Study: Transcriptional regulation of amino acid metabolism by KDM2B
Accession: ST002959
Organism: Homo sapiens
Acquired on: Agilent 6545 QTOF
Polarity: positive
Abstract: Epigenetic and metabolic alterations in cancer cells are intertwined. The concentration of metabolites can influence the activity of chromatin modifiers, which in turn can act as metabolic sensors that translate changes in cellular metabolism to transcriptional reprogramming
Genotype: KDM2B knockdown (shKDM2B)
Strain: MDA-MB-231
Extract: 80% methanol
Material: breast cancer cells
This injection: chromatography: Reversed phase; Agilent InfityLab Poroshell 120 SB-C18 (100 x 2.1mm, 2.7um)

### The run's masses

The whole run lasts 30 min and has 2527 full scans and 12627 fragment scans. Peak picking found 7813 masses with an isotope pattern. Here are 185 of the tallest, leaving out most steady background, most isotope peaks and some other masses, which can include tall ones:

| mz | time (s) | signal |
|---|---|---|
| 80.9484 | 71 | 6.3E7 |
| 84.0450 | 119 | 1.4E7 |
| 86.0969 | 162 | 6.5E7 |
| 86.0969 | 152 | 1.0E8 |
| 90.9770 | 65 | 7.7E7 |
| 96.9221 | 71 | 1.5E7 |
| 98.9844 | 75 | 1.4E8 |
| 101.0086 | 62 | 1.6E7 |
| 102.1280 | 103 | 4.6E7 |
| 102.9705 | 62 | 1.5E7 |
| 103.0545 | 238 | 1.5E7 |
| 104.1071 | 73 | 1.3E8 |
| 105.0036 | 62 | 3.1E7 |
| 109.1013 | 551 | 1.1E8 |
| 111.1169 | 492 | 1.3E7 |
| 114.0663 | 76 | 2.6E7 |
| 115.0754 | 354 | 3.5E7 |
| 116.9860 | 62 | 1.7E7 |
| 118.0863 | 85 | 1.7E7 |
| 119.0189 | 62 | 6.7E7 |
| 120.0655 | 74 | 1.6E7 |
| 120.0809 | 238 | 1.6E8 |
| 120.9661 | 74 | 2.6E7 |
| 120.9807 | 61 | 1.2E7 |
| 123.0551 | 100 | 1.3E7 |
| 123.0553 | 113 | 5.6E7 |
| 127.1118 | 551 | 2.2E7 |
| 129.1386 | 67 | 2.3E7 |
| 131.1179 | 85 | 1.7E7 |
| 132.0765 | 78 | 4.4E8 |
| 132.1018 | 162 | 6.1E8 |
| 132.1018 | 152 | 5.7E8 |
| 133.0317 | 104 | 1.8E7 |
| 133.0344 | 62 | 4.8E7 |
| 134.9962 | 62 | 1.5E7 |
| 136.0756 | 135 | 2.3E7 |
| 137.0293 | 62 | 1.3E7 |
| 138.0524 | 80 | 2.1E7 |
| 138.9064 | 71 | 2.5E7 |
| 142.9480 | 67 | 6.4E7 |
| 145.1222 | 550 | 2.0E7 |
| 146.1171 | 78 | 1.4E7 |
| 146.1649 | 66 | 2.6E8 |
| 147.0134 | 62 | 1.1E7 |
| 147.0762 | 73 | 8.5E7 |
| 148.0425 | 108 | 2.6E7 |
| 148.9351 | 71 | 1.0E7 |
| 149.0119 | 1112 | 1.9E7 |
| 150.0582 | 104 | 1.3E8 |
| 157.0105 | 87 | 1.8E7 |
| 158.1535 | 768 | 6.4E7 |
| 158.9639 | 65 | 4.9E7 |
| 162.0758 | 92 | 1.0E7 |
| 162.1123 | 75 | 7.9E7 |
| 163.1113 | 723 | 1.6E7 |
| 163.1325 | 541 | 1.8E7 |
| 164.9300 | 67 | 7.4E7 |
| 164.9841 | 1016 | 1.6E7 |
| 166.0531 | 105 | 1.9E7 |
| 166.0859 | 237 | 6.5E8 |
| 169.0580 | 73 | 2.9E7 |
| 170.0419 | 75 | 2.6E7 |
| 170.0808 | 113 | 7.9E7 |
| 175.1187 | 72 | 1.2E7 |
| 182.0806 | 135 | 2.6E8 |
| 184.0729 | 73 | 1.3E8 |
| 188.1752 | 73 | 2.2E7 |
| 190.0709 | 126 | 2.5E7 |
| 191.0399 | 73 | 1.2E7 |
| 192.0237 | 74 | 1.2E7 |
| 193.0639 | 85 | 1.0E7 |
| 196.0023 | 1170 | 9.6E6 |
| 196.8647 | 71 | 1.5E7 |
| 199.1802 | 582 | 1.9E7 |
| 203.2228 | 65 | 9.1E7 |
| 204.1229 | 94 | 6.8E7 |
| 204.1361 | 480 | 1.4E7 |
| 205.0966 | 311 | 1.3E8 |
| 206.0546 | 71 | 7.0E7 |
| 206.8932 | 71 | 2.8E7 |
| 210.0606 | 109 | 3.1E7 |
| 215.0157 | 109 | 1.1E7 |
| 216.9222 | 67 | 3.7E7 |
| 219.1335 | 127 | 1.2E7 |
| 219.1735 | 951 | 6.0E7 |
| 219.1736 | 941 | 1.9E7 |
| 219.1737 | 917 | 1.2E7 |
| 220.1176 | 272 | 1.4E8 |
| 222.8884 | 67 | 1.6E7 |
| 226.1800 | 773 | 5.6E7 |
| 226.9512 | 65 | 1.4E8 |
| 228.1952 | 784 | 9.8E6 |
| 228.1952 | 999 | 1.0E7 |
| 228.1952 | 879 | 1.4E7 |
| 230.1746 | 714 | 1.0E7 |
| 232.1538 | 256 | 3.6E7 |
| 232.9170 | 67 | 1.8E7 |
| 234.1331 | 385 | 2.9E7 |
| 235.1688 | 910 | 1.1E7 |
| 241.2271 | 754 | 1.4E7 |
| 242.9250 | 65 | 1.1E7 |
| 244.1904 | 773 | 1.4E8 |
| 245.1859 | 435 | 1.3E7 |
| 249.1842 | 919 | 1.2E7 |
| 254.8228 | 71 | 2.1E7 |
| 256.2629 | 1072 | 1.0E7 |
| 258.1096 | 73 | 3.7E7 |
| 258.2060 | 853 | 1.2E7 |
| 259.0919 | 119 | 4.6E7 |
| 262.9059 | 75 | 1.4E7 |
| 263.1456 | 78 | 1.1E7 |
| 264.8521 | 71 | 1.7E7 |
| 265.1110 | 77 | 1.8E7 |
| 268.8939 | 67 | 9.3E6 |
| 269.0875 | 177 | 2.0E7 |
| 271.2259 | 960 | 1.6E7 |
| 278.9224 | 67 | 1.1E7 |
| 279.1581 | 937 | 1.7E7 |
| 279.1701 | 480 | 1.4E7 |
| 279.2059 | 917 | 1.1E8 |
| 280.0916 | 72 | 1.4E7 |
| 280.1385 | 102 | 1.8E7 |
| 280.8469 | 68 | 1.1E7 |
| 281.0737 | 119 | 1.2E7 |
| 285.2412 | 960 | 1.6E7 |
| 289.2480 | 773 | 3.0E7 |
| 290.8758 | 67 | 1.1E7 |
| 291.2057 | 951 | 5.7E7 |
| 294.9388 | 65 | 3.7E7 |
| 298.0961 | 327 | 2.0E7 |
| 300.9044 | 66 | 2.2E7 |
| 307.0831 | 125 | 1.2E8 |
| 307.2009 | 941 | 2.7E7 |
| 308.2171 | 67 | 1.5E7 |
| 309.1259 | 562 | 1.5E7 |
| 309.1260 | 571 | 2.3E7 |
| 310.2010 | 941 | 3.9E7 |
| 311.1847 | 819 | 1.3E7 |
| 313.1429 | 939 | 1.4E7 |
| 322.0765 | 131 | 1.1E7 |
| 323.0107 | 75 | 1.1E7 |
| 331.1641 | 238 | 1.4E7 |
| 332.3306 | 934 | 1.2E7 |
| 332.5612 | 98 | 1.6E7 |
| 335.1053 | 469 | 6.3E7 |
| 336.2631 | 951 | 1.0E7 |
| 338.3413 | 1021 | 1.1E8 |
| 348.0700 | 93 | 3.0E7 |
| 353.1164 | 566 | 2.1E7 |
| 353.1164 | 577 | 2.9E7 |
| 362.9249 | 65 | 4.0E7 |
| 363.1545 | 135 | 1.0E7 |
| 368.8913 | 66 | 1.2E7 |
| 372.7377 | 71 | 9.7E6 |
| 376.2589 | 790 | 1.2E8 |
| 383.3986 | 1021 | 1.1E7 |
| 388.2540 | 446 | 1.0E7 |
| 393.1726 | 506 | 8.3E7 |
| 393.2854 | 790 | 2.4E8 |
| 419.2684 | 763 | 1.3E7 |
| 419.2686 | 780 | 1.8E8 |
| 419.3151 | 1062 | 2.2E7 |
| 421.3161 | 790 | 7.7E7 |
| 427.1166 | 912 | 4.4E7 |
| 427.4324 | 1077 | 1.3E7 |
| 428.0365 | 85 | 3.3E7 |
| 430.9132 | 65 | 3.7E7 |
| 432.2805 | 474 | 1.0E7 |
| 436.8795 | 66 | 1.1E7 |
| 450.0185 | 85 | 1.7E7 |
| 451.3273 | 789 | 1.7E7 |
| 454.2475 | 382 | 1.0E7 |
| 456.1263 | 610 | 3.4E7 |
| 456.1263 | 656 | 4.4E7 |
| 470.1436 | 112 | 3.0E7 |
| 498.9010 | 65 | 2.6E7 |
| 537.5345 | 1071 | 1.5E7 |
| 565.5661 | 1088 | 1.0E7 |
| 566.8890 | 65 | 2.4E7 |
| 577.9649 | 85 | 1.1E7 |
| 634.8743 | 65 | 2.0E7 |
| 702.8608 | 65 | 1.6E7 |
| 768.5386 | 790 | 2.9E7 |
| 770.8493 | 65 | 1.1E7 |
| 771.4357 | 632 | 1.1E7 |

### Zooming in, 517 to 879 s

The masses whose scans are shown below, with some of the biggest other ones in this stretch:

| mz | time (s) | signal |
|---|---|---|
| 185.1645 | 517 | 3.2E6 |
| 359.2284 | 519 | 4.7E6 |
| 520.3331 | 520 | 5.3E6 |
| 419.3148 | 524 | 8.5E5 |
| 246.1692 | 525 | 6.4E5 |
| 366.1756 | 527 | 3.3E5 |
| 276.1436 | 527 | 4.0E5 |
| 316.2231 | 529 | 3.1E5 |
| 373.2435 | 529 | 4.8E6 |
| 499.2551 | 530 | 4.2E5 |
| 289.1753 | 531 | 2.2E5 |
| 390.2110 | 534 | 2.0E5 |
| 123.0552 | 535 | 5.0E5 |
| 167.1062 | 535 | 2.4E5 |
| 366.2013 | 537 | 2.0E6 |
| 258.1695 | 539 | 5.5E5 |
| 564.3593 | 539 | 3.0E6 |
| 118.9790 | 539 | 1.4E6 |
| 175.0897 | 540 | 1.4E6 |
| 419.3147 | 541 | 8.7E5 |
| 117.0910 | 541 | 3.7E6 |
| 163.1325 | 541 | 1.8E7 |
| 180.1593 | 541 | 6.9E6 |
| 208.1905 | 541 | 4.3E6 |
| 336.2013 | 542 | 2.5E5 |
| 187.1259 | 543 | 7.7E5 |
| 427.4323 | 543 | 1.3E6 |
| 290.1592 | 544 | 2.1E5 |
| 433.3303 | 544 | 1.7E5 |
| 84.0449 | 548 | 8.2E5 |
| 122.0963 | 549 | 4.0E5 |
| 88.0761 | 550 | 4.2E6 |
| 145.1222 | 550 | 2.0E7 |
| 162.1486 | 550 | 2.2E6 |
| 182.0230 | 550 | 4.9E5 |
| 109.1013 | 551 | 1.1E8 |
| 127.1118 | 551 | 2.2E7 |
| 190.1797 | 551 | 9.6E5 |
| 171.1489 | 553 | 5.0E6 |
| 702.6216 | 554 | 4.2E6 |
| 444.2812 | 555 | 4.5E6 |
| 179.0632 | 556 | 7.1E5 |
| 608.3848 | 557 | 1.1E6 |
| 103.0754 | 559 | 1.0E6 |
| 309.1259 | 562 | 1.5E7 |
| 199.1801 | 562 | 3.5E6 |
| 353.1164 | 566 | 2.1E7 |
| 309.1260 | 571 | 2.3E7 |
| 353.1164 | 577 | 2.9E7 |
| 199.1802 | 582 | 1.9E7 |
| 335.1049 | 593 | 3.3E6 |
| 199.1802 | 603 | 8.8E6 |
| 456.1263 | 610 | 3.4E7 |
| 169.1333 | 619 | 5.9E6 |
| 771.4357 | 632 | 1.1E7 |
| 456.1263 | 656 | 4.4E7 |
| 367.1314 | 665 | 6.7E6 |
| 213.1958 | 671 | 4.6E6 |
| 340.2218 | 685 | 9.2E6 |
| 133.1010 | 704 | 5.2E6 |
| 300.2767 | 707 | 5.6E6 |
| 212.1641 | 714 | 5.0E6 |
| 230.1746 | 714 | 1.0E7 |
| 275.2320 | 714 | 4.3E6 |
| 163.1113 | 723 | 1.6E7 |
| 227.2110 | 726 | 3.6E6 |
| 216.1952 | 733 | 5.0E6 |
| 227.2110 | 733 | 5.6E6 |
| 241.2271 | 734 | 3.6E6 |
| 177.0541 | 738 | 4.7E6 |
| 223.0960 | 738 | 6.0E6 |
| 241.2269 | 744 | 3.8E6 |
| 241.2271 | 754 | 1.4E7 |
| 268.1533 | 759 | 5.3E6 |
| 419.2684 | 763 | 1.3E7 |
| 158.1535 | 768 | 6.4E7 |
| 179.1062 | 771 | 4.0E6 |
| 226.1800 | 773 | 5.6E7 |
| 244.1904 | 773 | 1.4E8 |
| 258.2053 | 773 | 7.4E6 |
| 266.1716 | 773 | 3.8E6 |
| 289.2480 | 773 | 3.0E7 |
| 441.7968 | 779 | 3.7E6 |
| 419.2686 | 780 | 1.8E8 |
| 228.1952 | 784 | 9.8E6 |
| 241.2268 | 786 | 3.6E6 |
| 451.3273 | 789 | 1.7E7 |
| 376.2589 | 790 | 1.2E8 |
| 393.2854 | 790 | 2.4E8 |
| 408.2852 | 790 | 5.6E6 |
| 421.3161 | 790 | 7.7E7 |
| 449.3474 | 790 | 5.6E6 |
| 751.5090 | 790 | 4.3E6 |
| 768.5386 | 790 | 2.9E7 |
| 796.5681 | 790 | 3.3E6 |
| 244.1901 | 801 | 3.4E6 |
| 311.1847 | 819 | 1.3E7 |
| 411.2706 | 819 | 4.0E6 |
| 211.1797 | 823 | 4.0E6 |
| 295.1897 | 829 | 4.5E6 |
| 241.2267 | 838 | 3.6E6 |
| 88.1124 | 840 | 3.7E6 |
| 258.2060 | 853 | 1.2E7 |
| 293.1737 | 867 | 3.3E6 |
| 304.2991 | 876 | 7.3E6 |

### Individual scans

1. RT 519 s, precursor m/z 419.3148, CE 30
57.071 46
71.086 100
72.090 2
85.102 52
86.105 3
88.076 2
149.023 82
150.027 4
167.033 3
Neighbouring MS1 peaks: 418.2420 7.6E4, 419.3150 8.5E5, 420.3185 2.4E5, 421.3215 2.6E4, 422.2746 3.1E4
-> Likely formula C26H42O4 ([M+H]+, ion C26H43O4+). The call may need more than this one scan. Estimated probability 0.71.
Fragment ions:
- m/z 149.023 C8H5O3+
- m/z 85.102 C6H13+
- m/z 71.086 C5H11+
- m/z 57.071 C4H9+

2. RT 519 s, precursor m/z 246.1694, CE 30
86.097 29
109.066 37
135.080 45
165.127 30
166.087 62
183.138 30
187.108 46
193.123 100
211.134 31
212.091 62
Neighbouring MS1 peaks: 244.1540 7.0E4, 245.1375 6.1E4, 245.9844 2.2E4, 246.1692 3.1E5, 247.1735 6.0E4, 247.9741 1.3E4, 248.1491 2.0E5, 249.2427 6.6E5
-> The ion is C12H24NO4+. Estimated probability 1.00.
Fragment ions:
- m/z 211.134 C12H19O3+ loss of H2O + NH3
- m/z 193.123 C12H17O2+ loss of 2 H2O + NH3
- m/z 183.138 C11H19O2+ loss of CH5NO2
- m/z 166.087 C9H12NO2+
- m/z 165.127 C11H17O+
- m/z 135.080 C9H11O+
- m/z 109.066 C7H9O+

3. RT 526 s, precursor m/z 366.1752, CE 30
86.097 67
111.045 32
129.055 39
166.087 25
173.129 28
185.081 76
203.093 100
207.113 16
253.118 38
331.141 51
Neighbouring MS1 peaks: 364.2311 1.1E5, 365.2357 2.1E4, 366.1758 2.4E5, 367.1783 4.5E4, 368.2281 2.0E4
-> The ion is C15H28NO9+. Estimated probability 1.00.
Fragment ions:
- m/z 203.093 C9H15O5+ loss of C6H13NO4
- m/z 185.081 C9H13O4+ loss of C6H15NO5
- m/z 166.087 C9H12NO2+
- m/z 129.055 C6H9O3+
- m/z 111.045 C6H7O2+

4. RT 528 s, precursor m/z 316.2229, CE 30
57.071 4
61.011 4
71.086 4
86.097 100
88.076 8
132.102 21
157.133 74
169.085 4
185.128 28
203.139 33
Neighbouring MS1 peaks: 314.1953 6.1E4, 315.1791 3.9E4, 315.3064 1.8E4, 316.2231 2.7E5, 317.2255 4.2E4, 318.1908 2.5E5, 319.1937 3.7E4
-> Likely formula C15H29N3O4 ([M+H]+, ion C15H30N3O4+). Estimated probability 0.98.
Candidates for C15H29N3O4 [M+H]+, with the chance of each:
- Leu-Ala-Leu, CC(C)CC(N)C(=O)NC(C)C(=O)NC(CC(C)C)C(=O)O, p=0.13
- something else, p=0.87
Fragment ions:
- m/z 203.139 C9H19N2O3+ loss of C6H11NO
- m/z 157.133 C8H17N2O+ loss of C7H13NO3
- m/z 132.102 C6H14NO2+ loss of C9H16N2O2
- m/z 88.076 C4H10NO+
- m/z 86.097 C5H12N+
- m/z 71.086 C5H11+
- m/z 57.071 C4H9+

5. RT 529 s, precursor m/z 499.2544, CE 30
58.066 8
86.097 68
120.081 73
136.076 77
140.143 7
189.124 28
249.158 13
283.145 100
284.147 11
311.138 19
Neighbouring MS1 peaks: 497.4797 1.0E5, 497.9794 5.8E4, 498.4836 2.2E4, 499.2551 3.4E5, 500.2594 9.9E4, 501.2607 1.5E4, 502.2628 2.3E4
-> Likely formula C26H34N4O6 ([M+H]+, ion C26H35N4O6+). Estimated probability 0.97. Class: Polypeptides.
Candidates for C26H34N4O6 [M+H]+, with the chance of each:
- CCC(C)C(NC(=O)C(Cc1ccccc1)NC(=O)C(N)Cc1ccc(O)cc1)C(=O)NCC(=O)O (in silico), p=0.15
- something else, p=0.85
Fragment ions:
- m/z 311.138 C15H21NO6+•
- m/z 283.145 C17H19N2O2+
- m/z 189.124 C8H17N2O3+
- m/z 140.143 C9H18N+
- m/z 136.076 C8H10NO+
- m/z 120.081 C8H10N+
- m/z 86.097 C5H12N+
- m/z 58.066 C3H8N+

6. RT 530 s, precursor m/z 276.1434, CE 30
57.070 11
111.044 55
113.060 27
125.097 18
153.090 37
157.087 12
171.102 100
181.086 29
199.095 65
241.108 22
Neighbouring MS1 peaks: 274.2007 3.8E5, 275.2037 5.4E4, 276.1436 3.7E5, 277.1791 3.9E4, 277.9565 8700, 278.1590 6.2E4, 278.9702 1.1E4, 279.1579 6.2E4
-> Likely formula C12H18O6 ([M+NH4]+, ion C12H22NO6+). Estimated probability 0.98.
Fragment ions:
- m/z 241.108 C12H17O5+ loss of H2O + NH3
- m/z 181.086 C10H13O3+
- m/z 171.102 C9H15O3+ loss of C3H7NO3
- m/z 157.087 C8H13O3+ loss of C4H9NO3
- m/z 125.097 C8H13O+ loss of C4H9NO5
- m/z 113.060 C6H9O2+ loss of C6H13NO4
- m/z 111.044 C6H7O2+ loss of C6H15NO4
- m/z 57.070 C4H9+

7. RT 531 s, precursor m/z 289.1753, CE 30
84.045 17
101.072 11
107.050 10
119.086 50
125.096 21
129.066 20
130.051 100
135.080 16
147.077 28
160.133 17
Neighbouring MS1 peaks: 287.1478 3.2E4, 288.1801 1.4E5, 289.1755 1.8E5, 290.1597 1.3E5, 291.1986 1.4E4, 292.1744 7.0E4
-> Likely formula C13H24N2O5 ([M+H]+, ion C13H25N2O5+). Estimated probability 0.94. Class: Carboxylic acids and derivatives.
Candidates for C13H24N2O5 [M+H]+, with the chance of each:
- 5-amino-2-(3-hydroxyoctanoylamino)-5-oxopentanoic acid, CCCCCC(O)CC(=O)NC(CCC(N)=O)C(=O)O (in silico), p=0.20
- something else, p=0.80
Fragment ions:
- m/z 160.133 C8H18NO2+ loss of C5H7NO3
- m/z 147.077 C5H11N2O3+ loss of C8H14O2
- m/z 135.080 C9H11O+
- m/z 130.051 C5H8NO3+ loss of C8H17NO2
- m/z 129.066 C5H9N2O2+ loss of C8H16O3
- m/z 125.096 C8H13O+ loss of C5H12N2O4
- m/z 119.086 C9H11+
- m/z 107.050 C7H7O+
- m/z 101.072 C4H9N2O+ loss of C9H16O4
- m/z 84.045 C4H6NO+

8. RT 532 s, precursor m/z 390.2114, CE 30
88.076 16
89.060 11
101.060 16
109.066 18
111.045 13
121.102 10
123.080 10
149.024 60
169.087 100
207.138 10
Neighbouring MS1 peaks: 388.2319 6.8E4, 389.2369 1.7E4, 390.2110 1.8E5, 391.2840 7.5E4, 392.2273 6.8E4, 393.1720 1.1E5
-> The ion is C18H32NO8+. Estimated probability 0.91.
Fragment ions:
- m/z 207.138 C13H19O2+ loss of C5H13NO6
- m/z 169.087 C9H13O3+
- m/z 149.024 C8H5O3+
- m/z 123.080 C8H11O+
- m/z 121.102 C9H13+
- m/z 109.066 C7H9O+
- m/z 101.060 C5H9O2+
- m/z 89.060 C4H9O2+

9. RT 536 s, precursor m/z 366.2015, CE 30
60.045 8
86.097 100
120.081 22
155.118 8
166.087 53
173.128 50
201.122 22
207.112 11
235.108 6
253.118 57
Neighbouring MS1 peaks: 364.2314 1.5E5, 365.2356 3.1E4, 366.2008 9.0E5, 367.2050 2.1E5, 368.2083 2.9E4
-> Likely formula C18H27N3O5 ([M+H]+, ion C18H28N3O5+). Estimated probability 0.97. Class: Polypeptides.
Candidates for C18H27N3O5 [M+H]+, with the chance of each:
- Ile-Ser-Phe, CCC(C)C(N)C(=O)NC(CO)C(=O)NC(Cc1ccccc1)C(=O)O, p=0.50
- Leu-Ser-Phe, CC(C)CC(N)C(=O)NC(CO)C(=O)NC(Cc1ccccc1)C(=O)O, p=0.12
- something else, p=0.38
Fragment ions:
- m/z 235.108 C12H15N2O3+ loss of C6H13NO2
- m/z 173.128 C8H17N2O2+ loss of C10H11NO3
- m/z 166.087 C9H12NO2+
- m/z 155.118 C8H15N2O+
- m/z 120.081 C8H10N+
- m/z 86.097 C5H12N+
- m/z 60.045 C2H6NO+

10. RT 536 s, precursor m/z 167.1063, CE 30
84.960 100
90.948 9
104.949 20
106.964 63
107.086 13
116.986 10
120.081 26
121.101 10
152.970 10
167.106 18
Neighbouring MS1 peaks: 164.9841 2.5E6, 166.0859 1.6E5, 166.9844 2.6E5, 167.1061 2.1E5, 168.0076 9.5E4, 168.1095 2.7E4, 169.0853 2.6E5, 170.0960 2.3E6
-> Small ions: 121.101 C9H13+, 120.081 C8H10N+, 107.086 C8H11+. Possible markers: 120.081 (phenylalanine immonium). No confident formula. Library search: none. The spectrum may be mixed.

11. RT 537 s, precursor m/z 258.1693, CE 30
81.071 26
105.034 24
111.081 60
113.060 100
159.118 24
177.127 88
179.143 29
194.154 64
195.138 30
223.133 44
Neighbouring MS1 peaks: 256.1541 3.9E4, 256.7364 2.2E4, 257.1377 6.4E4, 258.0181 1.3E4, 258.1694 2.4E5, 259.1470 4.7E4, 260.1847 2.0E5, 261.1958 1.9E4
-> The ion is C13H24NO4+. Estimated probability 0.93.
Fragment ions:
- m/z 223.133 C13H19O3+ loss of H2O + NH3
- m/z 194.154 C12H20NO+ loss of CH2O2 + H2O
- m/z 159.118 C12H15+
- m/z 113.060 C6H9O2+ loss of C7H15NO2
- m/z 111.081 C7H11O+ loss of C6H13NO3
- m/z 105.034 C7H5O+
- m/z 81.071 C6H9+ loss of C7H15NO4

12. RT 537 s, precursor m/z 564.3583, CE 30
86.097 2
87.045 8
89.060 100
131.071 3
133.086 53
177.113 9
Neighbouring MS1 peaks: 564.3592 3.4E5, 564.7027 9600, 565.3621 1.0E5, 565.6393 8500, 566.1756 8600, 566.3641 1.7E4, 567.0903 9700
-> [M+NH4]+ of C24H50O13. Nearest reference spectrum dodecaethylene glycol, OCCOCCOCCOCCOCCOCCOCCOCCOCCOCCOCCOCCO; the fit is partial, so an isomer is as likely. Class: Organic oxygen compounds / Organooxygen compounds.
Fragment ions:
- m/z 177.113 C8H17O4+
- m/z 133.086 C6H13O3+
- m/z 131.071 C6H11O3+
- m/z 89.060 C4H9O2+
- m/z 87.045 C4H7O2+

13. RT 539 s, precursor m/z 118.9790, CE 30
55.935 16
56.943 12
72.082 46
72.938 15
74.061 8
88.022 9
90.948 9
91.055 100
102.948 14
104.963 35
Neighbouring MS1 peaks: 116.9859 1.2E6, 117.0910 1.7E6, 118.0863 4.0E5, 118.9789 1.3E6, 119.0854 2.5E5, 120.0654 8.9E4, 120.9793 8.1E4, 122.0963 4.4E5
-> Likely inorganic or metal-containing ion. This scan alone may not settle the call. Estimated probability 0.78.

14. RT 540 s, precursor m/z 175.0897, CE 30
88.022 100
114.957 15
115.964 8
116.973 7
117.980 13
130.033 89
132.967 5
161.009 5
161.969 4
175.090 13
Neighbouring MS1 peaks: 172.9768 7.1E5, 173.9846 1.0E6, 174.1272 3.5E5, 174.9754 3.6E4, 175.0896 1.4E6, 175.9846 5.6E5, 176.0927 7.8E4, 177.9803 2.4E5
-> Likely formula C7H14N2OS ([M+H]+, ion C7H15N2OS+). Estimated probability 0.89.
Candidates for C7H14N2OS [M+H]+, with the chance of each:
- N,N-dimethylmorpholine-4-carbothioamide, CN(C)C(=S)N1CCOCC1, p=0.37
- something else, p=0.63
Fragment ions:
- m/z 175.090 precursor
- m/z 130.033 C5H8NOS+ loss of C2H7N
- m/z 88.022 C3H6NS+ loss of C4H9NO

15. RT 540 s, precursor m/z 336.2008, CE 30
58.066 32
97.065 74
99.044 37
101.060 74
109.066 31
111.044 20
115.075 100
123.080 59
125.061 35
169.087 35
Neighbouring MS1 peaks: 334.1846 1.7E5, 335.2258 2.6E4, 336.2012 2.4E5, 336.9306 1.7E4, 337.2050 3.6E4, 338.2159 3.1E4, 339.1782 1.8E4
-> The ion is C15H30NO7+. Estimated probability 0.98.
Fragment ions:
- m/z 169.087 C9H13O3+
- m/z 125.061 C7H9O2+
- m/z 123.080 C8H11O+
- m/z 115.075 C6H11O2+
- m/z 111.044 C6H7O2+
- m/z 109.066 C7H9O+
- m/z 101.060 C5H9O2+
- m/z 99.044 C5H7O2+
- m/z 97.065 C6H9O+

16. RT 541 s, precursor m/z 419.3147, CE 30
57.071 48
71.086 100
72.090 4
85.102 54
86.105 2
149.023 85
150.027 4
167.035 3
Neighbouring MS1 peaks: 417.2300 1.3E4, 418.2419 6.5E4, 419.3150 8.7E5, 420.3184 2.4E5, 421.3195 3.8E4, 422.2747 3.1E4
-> Small ions: 85.102 C6H13+, 71.086 C5H11+. No confident formula. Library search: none.

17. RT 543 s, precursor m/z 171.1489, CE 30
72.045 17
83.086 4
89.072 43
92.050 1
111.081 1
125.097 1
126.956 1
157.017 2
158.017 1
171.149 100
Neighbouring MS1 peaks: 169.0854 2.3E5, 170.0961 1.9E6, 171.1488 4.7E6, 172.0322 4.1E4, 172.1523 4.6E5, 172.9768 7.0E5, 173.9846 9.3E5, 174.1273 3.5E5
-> [M+H]+ of C9H18N2O; best candidate, uncertain: 3-Cyclohexyl-1,1-dimethylurea, CN(C)C(=O)NC1CCCCC1. Estimated probability 0.66.
Candidates for C9H18N2O [M+H]+, with the chance of each:
- 3-Cyclohexyl-1,1-dimethylurea, CN(C)C(=O)NC1CCCCC1, p=0.66
- something else, p=0.34
Fragment ions:
- m/z 171.149 precursor
- m/z 89.072 C3H9N2O+ loss of C6H10
- m/z 83.086 C6H11+ loss of C3H8N2O
- m/z 72.045 C3H6NO+ loss of C6H13N

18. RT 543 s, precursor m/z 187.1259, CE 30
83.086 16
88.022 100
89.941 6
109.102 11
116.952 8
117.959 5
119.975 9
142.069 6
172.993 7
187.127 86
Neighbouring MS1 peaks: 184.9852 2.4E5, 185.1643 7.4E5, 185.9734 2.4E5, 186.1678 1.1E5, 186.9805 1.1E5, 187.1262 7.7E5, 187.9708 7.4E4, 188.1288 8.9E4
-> [M+H]+ of C9H18N2S; best candidate, uncertain: 3-cyclohexyl-1,1-dimethylthiourea, CN(C)C(=S)NC1CCCCC1. Estimated probability 0.59.
Candidates for C9H18N2S [M+H]+, with the chance of each:
- 3-cyclohexyl-1,1-dimethylthiourea, CN(C)C(=S)NC1CCCCC1, p=0.59
- something else, p=0.41
Fragment ions:
- m/z 187.127 precursor
- m/z 142.069 C7H12NS+ loss of C2H7N
- m/z 109.102 C8H13+ loss of CH6N2S
- m/z 88.022 C3H6NS+ loss of C6H13N
- m/z 83.086 C6H11+ loss of C3H8N2S

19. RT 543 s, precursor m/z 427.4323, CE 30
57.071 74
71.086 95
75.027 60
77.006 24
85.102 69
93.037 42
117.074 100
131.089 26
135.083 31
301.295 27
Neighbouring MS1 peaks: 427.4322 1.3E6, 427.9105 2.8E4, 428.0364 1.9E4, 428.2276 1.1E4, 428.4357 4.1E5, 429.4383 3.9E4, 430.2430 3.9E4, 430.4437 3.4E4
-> Small ions: 85.102 C6H13+, 71.086 C5H11+. No confident formula. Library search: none.

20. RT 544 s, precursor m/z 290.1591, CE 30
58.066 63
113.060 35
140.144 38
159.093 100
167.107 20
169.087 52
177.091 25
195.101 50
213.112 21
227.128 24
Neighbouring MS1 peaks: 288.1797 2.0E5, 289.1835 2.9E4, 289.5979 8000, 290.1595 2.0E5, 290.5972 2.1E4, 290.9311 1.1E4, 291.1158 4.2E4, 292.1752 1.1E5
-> The ion is C13H24NO6+. Estimated probability 0.99.
Fragment ions:
- m/z 227.128 C12H19O4+ loss of CH5NO2
- m/z 195.101 C11H15O3+
- m/z 177.091 C11H13O2+
- m/z 169.087 C9H13O3+ loss of C4H11NO3
- m/z 167.107 C10H15O2+ loss of C3H9NO4
- m/z 113.060 C6H9O2+ loss of C7H15NO4

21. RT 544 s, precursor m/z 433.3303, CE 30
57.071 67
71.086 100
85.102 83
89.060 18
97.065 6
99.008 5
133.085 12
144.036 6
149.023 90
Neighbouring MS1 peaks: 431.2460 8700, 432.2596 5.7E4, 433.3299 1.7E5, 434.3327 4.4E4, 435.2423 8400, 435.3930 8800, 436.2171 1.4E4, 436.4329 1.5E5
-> Likely formula C27H44O4 ([M+H]+, ion C27H45O4+). Estimated probability 0.91. Class: Benzene and substituted derivatives.
Candidates for C27H44O4 [M+H]+, with the chance of each:
- CC(C)CCCCCCCOC(=O)c1ccccc1C(=O)OCCCCCCC(C)C, p=0.14
- 2-O-decyl 1-O-nonyl benzene-1,2-dicarboxylate, CCCCCCCCCCOC(=O)c1ccccc1C(=O)OCCCCCCCCC, p=0.09
- something else, p=0.77
Fragment ions:
- m/z 149.023 C8H5O3+
- m/z 99.008 C4H3O3+
- m/z 97.065 C6H9O+
- m/z 85.102 C6H13+
- m/z 71.086 C5H11+
- m/z 57.071 C4H9+

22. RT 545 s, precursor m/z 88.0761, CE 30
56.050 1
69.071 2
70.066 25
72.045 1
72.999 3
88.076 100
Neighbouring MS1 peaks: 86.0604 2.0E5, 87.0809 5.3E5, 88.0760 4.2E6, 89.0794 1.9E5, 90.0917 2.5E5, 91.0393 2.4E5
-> The ion is C4H10NO+. Estimated probability 0.92.
Candidates, with the chance of each:
- Diethanolamine, OCCNCCO as [M+H-H2O]+, p=0.28
- 1,2-dimethylaziridin-2-ol, CN1CC1(C)O as [M+H]+, p=0.05
- 2-(1-Aziridinyl)ethanol, OCCN1CC1 as [M+H]+, p=0.04
- something else, p=0.63
Fragment ions:
- m/z 88.076 precursor
- m/z 70.066 C4H8N+ loss of H2O
- m/z 56.050 C3H6N+ loss of CH4O

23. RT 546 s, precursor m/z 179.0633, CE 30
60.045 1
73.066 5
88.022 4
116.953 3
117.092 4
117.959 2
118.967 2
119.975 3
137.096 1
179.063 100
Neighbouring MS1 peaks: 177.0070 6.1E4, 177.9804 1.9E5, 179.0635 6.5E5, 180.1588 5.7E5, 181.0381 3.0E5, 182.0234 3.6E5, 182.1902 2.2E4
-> Tentative composition C9H11N2S+. The call may need more than this one scan.

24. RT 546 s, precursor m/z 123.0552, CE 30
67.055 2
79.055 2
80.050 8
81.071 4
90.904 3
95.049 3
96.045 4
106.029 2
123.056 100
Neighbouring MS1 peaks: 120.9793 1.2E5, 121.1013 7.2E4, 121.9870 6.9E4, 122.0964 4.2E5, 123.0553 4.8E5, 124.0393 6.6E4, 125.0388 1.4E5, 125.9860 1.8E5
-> Likely Nicotinamide, NC(=O)c1cccnc1 or a close isomer (C6H6N2O, [M+H]+). Estimated probability 0.72. Class: Pyridines and derivatives.
Candidates for C6H6N2O [M+H]+, with the chance of each:
- Nicotinamide, NC(=O)c1cccnc1, p=0.44
- Isonicotinamide, NC(=O)c1ccncc1, p=0.05
- something else, p=0.51
Fragment ions:
- m/z 123.056 precursor
- m/z 106.029 C6H4NO+ loss of NH3
- m/z 96.045 C5H6NO+ loss of HCN
- m/z 80.050 C5H6N+ loss of HNCO
- m/z 67.055 C5H7+ loss of CN2O

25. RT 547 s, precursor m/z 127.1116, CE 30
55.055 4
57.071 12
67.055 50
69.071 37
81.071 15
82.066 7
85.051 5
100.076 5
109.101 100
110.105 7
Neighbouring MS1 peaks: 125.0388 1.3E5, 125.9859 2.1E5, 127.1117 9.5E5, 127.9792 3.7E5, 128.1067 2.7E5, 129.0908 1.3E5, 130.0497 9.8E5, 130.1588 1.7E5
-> The ion is C8H15O+. Estimated probability 1.00.
Candidates for C8H14O [M+H]+, with the chance of each:
- sulcatone, CC(=O)CCC=C(C)C, p=0.16
- 5-Octen-2-one, CCC=CCCC(C)=O, p=0.05
- 5-Methyl-5-hepten-2-one, CC=C(C)CCC(C)=O, p=0.05
- something else, p=0.74
Fragment ions:
- m/z 109.101 C8H13+ loss of H2O
- m/z 81.071 C6H9+ loss of C2H6O
- m/z 69.071 C5H9+ loss of C3H6O
- m/z 67.055 C5H7+ loss of C3H8O
- m/z 57.071 C4H9+ loss of C4H6O

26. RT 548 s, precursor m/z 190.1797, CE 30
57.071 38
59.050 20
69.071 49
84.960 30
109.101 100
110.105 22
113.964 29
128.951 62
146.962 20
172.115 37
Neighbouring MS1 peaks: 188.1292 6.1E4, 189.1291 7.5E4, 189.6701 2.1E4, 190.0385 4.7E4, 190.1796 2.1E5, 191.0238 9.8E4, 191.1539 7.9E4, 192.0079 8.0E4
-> Likely formula C10H20O2 ([M+NH4]+, ion C10H24NO2+). Much of the strong signal is not assigned to this ion.

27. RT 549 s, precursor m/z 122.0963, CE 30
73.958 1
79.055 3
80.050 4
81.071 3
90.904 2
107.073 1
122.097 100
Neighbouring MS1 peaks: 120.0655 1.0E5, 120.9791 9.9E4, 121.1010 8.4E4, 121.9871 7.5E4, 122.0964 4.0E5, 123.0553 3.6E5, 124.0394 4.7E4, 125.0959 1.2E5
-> The ion is C8H12N+. Estimated probability 0.99.
Fragment ions:
- m/z 122.097 precursor
- m/z 107.073 C7H9N+•
- m/z 81.071 C6H9+ loss of C2H3N
- m/z 80.050 C5H6N+ loss of C3H6
- m/z 79.055 C6H7+ loss of C2H5N

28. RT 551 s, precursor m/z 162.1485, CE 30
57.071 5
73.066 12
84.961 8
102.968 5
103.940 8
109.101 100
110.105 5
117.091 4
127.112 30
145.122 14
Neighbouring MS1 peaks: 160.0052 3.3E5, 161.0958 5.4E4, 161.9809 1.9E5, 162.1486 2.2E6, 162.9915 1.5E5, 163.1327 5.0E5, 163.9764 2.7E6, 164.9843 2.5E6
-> Likely formula C8H16O2 ([M+NH4]+, ion C8H20NO2+). Estimated probability 0.96.
Fragment ions:
- m/z 145.122 C8H17O2+ loss of NH3
- m/z 127.112 C8H15O+ loss of H2O + NH3
- m/z 109.101 C8H13+ loss of 2 H2O + NH3
- m/z 73.066 C4H9O+ loss of C4H11NO
- m/z 57.071 C4H9+ loss of C4H11NO2

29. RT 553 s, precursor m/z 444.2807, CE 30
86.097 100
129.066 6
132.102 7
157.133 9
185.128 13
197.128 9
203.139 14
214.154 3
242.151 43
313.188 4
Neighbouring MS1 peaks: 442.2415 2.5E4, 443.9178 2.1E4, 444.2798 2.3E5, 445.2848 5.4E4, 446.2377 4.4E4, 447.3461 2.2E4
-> Likely formula C20H37N5O6 ([M+H]+, ion C20H38N5O6+). Estimated probability 1.00.
Fragment ions:
- m/z 242.151 C11H20N3O3+
- m/z 203.139 C9H19N2O3+
- m/z 185.128 C9H17N2O2+
- m/z 157.133 C8H17N2O+
- m/z 132.102 C6H14NO2+
- m/z 129.066 C5H9N2O2+
- m/z 86.097 C5H12N+

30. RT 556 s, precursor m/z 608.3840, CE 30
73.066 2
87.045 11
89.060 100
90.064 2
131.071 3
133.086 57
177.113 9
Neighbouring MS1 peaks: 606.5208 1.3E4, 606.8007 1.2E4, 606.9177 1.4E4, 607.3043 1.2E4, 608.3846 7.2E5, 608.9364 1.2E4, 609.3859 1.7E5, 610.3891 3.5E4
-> Level 3: C26H54O14 | [M+NH4]+ | HO-PEG13-OH or isomer | OCCOCCOCCOCCOCCOCCOCCOCCOCCOCCOCCOCCOCCO.
Fragment ions:
- m/z 177.113 C8H17O4+
- m/z 133.086 C6H13O3+
- m/z 89.060 C4H9O2+
- m/z 87.045 C4H7O2+
- m/z 73.066 C4H9O+

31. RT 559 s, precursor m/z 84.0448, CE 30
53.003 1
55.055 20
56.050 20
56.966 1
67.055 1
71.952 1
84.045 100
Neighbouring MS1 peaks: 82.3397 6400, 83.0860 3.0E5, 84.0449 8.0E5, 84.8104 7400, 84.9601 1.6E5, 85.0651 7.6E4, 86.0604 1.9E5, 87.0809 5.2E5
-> Precursor loses CO to 56.050. Small ions: 56.050 C3H6N+. No confident formula. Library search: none.

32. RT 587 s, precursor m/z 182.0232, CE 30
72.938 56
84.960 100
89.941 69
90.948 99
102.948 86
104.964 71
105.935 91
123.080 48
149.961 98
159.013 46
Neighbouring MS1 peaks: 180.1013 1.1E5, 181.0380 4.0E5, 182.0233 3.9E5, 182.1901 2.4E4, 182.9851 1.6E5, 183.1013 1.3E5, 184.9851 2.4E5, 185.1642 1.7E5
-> Likely inorganic or metal-containing ion. Estimated probability 0.80.

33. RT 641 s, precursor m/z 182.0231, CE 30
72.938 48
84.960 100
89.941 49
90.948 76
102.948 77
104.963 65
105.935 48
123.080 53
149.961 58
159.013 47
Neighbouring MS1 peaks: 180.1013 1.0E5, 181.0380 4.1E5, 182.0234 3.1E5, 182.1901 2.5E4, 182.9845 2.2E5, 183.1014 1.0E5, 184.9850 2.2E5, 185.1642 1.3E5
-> Likely inorganic or metal-containing ion. Estimated probability 0.80.

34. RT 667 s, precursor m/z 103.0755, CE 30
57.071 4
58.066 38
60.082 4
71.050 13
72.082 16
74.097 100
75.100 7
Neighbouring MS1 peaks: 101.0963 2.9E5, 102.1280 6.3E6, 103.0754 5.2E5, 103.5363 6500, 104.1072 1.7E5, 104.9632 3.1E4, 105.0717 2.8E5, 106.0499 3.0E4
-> Tentative composition C5H11O2+.

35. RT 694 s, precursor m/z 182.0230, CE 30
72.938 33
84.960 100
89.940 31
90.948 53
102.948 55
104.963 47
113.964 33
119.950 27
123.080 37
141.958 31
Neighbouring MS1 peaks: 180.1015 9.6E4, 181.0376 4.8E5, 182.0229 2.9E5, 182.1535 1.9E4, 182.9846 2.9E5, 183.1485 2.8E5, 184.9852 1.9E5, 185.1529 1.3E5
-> Likely inorganic or metal-containing ion. Estimated probability 0.80.

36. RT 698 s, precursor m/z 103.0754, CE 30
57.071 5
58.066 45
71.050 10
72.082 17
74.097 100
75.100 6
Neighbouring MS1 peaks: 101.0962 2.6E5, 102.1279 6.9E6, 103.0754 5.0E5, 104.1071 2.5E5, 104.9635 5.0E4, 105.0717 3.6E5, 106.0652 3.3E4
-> Tentative composition C5H11O2+.

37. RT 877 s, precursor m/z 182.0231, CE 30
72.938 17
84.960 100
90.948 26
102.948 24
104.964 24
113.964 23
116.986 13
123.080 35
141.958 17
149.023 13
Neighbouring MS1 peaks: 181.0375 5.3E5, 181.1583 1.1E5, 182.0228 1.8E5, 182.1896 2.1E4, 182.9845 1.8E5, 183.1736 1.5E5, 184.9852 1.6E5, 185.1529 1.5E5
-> Likely inorganic or metal-containing ion. Estimated probability 0.80.

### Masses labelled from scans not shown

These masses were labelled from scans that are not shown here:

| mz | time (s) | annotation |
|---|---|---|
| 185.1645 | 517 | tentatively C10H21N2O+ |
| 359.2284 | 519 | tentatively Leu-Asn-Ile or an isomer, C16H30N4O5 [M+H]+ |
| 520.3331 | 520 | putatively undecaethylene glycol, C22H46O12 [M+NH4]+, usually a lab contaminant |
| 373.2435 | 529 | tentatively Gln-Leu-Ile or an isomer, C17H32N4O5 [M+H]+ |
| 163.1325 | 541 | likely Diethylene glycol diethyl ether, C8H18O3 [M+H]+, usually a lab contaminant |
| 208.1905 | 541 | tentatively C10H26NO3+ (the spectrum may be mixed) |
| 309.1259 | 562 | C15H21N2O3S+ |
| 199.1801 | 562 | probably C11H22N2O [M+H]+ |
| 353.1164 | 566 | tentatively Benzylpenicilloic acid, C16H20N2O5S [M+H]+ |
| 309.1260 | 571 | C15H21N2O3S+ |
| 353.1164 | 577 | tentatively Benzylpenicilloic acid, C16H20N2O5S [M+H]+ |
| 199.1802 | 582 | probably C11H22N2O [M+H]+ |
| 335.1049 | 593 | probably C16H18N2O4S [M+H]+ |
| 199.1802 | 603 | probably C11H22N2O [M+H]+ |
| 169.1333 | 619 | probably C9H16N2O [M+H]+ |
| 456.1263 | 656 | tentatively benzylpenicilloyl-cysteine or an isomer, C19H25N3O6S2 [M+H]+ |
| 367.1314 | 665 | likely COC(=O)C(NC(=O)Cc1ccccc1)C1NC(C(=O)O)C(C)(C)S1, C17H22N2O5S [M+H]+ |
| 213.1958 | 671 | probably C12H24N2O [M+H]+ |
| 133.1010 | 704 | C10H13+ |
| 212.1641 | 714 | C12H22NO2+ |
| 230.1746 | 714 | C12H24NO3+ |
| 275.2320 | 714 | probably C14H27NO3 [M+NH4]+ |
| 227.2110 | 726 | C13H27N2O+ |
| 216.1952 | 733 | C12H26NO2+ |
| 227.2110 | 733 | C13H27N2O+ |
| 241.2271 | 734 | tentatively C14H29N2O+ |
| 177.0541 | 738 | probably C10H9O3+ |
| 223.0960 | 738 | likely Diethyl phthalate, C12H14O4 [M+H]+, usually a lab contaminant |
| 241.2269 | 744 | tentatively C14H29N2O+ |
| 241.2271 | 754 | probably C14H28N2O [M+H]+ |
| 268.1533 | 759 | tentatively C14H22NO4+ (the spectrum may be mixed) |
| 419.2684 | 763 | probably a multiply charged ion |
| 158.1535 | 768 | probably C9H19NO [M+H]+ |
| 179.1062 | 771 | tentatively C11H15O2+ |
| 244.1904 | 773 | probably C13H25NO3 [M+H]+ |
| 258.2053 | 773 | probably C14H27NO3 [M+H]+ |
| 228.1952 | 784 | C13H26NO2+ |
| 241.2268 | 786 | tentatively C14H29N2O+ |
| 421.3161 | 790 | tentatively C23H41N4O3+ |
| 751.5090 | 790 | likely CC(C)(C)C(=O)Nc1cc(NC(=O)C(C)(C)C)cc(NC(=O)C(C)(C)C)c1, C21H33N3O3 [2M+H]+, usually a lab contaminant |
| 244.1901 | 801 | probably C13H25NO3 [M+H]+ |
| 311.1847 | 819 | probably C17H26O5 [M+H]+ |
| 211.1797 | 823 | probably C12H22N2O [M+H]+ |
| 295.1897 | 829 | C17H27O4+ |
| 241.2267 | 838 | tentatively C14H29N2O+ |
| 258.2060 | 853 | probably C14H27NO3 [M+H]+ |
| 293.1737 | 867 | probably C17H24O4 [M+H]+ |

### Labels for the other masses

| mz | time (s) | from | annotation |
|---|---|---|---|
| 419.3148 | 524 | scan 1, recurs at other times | probably C26H42O4 [M+H]+ (perhaps background, or a peak's tail) |
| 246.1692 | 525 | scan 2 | C12H24NO4+ |
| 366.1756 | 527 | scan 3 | C15H28NO9+ |
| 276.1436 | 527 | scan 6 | probably C12H18O6 [M+NH4]+ |
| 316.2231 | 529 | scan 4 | probably C15H29N3O4 [M+H]+ |
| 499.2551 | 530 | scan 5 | probably C26H34N4O6 [M+H]+ |
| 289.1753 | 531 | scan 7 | probably C13H24N2O5 [M+H]+ |
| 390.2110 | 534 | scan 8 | C18H32NO8+ |
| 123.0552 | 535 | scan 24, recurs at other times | likely Nicotinamide or an isomer, C6H6N2O [M+H]+ (perhaps background, or a peak's tail) |
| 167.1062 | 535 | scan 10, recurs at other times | unknown (perhaps background, or a peak's tail) |
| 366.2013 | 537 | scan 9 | probably C18H27N3O5 [M+H]+ |
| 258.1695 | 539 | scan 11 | C13H24NO4+ |
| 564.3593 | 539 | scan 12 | tentatively dodecaethylene glycol or an isomer, C24H50O13 [M+NH4]+, usually a lab contaminant |
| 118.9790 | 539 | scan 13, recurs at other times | probably an inorganic or metal-containing ion (perhaps background, or a peak's tail) |
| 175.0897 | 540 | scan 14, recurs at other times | probably C7H14N2OS [M+H]+ (perhaps background, or a peak's tail) |
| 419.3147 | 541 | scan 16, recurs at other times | unknown (perhaps background, or a peak's tail) |
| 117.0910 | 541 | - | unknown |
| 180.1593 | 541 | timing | probably [M+NH4]+ of the molecule that gives 163.1325 (likely Diethylene glycol diethyl ether), usually a lab contaminant |
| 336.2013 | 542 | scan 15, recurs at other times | C15H30NO7+ (perhaps background, or a peak's tail) |
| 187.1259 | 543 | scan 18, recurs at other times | tentatively 3-cyclohexyl-1,1-dimethylthiourea, C9H18N2S [M+H]+ (perhaps background, or a peak's tail) |
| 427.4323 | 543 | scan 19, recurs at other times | unknown (perhaps background, or a peak's tail) |
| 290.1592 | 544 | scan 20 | C13H24NO6+ |
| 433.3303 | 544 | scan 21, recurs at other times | probably C27H44O4 [M+H]+ (perhaps background, or a peak's tail) |
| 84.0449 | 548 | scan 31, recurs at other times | unknown (perhaps background, or a peak's tail) |
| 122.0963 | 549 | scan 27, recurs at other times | C8H12N+ (perhaps background, or a peak's tail) |
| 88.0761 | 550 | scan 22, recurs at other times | C4H10NO+ (perhaps background, or a peak's tail) |
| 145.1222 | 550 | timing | probably [M+H]+ of the molecule that gives 162.1486 (C8H16O2) |
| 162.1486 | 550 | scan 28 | probably C8H16O2 [M+NH4]+ |
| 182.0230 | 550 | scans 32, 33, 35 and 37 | probably an inorganic or metal-containing ion |
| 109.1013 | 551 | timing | probably [M+H-2H2O]+ of the molecule that gives 162.1486 (C8H16O2) |
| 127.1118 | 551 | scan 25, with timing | probably [M+H-H2O]+ of the molecule that gives 162.1486 (C8H16O2) |
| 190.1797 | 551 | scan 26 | probably C10H20O2 [M+NH4]+ (the spectrum may be mixed) |
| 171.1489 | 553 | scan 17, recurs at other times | tentatively 3-Cyclohexyl-1,1-dimethylurea, C9H18N2O [M+H]+ (perhaps background, or a peak's tail) |
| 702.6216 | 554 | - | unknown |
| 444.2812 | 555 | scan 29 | probably C20H37N5O6 [M+H]+ |
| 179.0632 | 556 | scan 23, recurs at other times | tentatively C9H11N2S+ (perhaps background, or a peak's tail) |
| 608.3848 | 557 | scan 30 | tentatively HO-PEG13-OH or an isomer, C26H54O14 [M+NH4]+, usually a lab contaminant |
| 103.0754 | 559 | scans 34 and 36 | tentatively C5H11O2+ |
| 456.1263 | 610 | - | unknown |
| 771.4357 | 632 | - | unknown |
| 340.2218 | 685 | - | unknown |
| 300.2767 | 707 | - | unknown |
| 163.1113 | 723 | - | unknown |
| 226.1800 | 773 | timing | probably [M+H-H2O]+ of the molecule that gives 244.1904 (C13H25NO3) |
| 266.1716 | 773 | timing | probably [M+Na]+ of the molecule that gives 244.1904 (C13H25NO3) |
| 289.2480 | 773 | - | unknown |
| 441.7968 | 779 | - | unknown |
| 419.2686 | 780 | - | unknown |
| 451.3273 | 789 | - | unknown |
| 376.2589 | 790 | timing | probably [M+H]+ of the molecule that gives 751.5090 (C21H33N3O3), usually a lab contaminant |
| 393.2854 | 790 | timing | probably [M+NH4]+ of the molecule that gives 751.5090 (C21H33N3O3), usually a lab contaminant |
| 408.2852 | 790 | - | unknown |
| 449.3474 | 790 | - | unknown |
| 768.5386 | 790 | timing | probably [2M+NH4]+ of the molecule that gives 751.5090 (C21H33N3O3), usually a lab contaminant |
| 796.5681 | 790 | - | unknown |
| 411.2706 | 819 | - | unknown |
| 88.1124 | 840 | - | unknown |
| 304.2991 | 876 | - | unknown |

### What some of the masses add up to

- At 541 s, 2 masses probably come from one molecule, likely Diethylene glycol diethyl ether (C8H18O3), usually a lab contaminant: 163.1325 [M+H]+ and 180.1593 [M+NH4]+.
- At 550 s, 4 masses probably come from one molecule, C8H16O2: 162.1486 [M+NH4]+, 145.1222 [M+H]+, 127.1118 [M+H-H2O]+ and 109.1013 [M+H-2H2O]+.
- At 773 s, 3 masses probably come from one molecule, C13H25NO3: 244.1904 [M+H]+, 266.1716 [M+Na]+ and 226.1800 [M+H-H2O]+.
- At 790 s, 4 masses probably come from one molecule, likely CC(C)(C)C(=O)Nc1cc(NC(=O)C(C)(C)C)cc(NC(=O)C(C)(C)C)c1 (C21H33N3O3), usually a lab contaminant: 751.5090 [2M+H]+, 376.2589 [M+H]+, 393.2854 [M+NH4]+ and 768.5386 [2M+NH4]+.